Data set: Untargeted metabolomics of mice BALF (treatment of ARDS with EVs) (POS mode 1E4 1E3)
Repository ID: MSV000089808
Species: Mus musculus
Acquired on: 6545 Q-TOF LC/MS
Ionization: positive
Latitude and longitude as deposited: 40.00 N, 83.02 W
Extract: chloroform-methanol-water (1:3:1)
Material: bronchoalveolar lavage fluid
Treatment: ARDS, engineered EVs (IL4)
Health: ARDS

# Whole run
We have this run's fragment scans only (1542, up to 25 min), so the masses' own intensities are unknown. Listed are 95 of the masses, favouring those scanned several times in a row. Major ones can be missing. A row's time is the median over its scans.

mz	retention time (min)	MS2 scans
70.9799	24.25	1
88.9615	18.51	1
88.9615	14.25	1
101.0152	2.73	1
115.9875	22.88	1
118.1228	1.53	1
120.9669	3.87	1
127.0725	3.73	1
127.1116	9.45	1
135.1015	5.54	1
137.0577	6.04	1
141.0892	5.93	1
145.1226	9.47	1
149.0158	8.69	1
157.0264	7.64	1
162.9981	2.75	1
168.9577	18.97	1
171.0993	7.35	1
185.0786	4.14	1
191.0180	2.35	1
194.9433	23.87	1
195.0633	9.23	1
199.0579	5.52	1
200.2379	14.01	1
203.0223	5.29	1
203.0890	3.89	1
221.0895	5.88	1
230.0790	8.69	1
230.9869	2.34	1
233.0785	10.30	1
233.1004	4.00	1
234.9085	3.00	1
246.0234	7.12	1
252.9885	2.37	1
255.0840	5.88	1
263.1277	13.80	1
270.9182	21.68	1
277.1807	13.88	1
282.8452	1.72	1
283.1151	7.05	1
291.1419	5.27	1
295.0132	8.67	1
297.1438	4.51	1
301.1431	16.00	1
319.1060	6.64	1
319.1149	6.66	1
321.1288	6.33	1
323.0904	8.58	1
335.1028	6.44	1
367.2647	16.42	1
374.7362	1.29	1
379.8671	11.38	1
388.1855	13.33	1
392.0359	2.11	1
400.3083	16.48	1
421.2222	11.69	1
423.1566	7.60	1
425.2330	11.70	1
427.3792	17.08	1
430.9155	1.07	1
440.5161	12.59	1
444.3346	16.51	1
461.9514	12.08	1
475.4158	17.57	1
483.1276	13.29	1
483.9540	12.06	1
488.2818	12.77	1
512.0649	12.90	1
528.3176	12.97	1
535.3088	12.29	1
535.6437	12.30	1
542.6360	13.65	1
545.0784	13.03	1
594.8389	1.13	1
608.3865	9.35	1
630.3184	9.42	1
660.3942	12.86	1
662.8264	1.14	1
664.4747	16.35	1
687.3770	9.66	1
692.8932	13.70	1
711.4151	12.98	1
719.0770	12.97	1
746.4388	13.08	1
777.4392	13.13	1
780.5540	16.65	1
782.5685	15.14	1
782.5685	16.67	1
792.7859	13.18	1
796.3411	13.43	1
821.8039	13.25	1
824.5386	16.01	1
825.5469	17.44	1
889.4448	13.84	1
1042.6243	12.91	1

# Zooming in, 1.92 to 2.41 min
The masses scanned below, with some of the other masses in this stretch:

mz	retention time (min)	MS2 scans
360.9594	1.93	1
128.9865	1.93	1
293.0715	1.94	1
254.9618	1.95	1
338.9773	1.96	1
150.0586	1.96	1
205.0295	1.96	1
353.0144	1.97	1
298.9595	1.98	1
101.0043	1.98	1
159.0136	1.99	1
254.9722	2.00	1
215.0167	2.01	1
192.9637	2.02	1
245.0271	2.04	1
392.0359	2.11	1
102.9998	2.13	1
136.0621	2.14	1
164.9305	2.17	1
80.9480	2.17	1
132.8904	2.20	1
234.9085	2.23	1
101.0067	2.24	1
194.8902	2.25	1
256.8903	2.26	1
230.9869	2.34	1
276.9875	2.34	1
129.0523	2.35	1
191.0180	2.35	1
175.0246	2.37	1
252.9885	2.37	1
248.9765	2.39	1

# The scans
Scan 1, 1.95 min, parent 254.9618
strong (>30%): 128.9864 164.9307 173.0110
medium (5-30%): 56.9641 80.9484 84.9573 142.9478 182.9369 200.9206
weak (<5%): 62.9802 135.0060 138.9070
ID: Reads as inorganic or metal-containing ion. (p = 0.80)

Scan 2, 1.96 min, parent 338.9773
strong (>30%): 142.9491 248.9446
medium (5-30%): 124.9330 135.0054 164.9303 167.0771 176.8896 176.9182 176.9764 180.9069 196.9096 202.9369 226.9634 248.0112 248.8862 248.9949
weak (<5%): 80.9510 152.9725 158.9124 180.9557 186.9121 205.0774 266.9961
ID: Reads as inorganic or metal-containing ion. (p = 0.65)

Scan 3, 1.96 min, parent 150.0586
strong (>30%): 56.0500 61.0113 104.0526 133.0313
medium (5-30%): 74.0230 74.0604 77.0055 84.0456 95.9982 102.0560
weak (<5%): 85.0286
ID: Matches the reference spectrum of Methionine. Formula C5H11NO2S, ion [M+H]+, structure CSCCC(N)C(=O)O.
Peak formulas, by exact mass: 56.0500: C3H6N+ loss of C2H6O2S; 61.0113: C2H5S+ loss of C3H7NO2; 74.0230: C2H4NO2+ loss of C3H8S; 74.0604: C3H8NO+ loss of C2H4OS; 85.0286: C4H5O2+; 102.0560: C4H8NO2+ loss of CH4S; 104.0526: C4H10NS+ loss of CH2O2; 133.0313: C5H9O2S+ loss of NH3

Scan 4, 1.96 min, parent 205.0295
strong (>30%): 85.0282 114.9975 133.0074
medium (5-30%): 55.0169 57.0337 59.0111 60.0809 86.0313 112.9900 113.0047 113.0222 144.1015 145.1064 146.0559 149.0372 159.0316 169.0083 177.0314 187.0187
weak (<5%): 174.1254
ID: Precursor loses H2O to 187.0187, 2 H2O to 169.0083. Formula: undetermined. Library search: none.

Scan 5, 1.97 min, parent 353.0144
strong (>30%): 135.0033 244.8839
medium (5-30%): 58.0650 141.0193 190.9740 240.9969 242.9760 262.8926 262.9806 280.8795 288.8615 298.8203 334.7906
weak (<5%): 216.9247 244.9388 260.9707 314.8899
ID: Reads as inorganic or metal-containing ion. (p = 0.80)

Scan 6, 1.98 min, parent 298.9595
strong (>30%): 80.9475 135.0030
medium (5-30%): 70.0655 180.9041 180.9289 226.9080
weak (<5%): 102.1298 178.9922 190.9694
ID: Reads as inorganic or metal-containing ion. This scan alone may not settle the call. (p = 0.75)

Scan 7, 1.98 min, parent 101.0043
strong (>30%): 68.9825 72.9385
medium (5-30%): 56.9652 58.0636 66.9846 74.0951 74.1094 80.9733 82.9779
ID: Reads as inorganic or metal-containing ion. (p = 0.65)

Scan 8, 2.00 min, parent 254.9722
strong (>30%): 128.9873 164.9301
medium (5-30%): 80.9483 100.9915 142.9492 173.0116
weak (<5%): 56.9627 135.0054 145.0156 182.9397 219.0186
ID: Reads as inorganic or metal-containing ion. (p = 0.80)

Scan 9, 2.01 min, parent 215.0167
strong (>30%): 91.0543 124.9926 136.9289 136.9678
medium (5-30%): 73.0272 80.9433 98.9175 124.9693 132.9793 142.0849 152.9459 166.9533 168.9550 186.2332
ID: Reads as inorganic or metal-containing ion. (p = 0.65)

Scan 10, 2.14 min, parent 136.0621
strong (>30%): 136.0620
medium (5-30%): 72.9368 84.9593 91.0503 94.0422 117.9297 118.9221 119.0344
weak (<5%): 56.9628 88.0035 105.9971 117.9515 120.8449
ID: Best ion formula, uncertain: C5H6N5+.

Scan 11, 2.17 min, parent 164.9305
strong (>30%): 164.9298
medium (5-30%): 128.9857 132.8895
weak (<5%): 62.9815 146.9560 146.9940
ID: Reads as inorganic or metal-containing ion. (p = 0.80)

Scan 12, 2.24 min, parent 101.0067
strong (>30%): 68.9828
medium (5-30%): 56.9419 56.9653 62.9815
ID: Reads as inorganic or metal-containing ion. (p = 0.65)

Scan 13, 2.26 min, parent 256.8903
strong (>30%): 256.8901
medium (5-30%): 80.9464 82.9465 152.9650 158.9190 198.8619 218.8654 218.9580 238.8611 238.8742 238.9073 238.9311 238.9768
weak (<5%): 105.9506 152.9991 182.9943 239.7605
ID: Reads as inorganic or metal-containing ion. (p = 0.65)

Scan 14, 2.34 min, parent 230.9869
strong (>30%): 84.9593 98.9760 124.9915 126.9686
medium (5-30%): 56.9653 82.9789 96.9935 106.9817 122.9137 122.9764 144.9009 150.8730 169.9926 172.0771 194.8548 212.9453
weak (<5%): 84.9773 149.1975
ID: Reads as inorganic or metal-containing ion. (p = 0.65)

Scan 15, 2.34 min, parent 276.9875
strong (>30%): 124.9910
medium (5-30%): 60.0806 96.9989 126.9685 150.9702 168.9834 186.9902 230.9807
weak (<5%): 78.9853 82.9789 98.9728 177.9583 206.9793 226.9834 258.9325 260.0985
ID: Reads as inorganic or metal-containing ion. (p = 0.80)

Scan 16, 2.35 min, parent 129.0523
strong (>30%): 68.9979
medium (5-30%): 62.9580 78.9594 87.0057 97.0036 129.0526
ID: Best ion formula, uncertain: C4H10NaO3+. This ion alone may not settle the call.

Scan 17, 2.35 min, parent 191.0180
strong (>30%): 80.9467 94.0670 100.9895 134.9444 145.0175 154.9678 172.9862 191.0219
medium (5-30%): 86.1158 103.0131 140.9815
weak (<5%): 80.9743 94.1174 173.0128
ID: Best ion formula, uncertain: C6H7O7+. This scan alone may not settle the call. Some main peaks are unassigned, so the spectrum may be mixed.

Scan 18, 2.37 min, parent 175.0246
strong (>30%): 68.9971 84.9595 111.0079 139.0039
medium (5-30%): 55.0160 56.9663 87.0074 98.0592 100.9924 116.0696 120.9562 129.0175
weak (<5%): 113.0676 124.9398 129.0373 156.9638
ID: Ion C6H7O6+, likely [M+H]+ of C6H6O6; structure open. This scan alone may not settle the call. (p = 0.82).
Peak formulas, by exact mass: 68.9971: C3HO2+; 87.0074: C3H3O3+ loss of C3H4O3; 111.0079: C5H3O3+ loss of CH2O2 + H2O; 129.0175: C5H5O4+ loss of CH2O2

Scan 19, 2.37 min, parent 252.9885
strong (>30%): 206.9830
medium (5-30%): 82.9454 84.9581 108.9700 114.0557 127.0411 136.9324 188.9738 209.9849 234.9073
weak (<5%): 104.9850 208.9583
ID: Reads as inorganic or metal-containing ion. (p = 0.80)

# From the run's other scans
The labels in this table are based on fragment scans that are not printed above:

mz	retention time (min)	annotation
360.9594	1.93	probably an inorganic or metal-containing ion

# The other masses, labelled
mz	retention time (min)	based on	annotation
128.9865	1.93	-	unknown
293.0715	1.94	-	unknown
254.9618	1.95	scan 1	probably an inorganic or metal-containing ion
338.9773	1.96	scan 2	probably an inorganic or metal-containing ion
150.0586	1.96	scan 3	putatively Methionine, C5H11NO2S [M+H]+
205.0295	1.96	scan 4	unknown
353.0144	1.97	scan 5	probably an inorganic or metal-containing ion
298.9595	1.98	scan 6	probably an inorganic or metal-containing ion
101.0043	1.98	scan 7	probably an inorganic or metal-containing ion
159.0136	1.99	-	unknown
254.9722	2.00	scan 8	probably an inorganic or metal-containing ion
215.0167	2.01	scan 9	probably an inorganic or metal-containing ion
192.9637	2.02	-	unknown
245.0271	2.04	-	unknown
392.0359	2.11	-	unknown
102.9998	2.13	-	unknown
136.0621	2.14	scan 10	tentatively C5H6N5+
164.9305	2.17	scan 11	probably an inorganic or metal-containing ion
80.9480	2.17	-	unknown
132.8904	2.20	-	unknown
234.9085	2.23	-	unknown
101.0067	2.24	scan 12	probably an inorganic or metal-containing ion
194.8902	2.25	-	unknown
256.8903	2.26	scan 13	probably an inorganic or metal-containing ion
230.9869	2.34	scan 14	probably an inorganic or metal-containing ion
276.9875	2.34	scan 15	probably an inorganic or metal-containing ion
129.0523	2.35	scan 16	tentatively C4H10NaO3+
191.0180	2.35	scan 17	tentatively C6H7O7+ (the spectrum may be mixed)
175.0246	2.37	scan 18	probably C6H6O6 [M+H]+
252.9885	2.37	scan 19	probably an inorganic or metal-containing ion
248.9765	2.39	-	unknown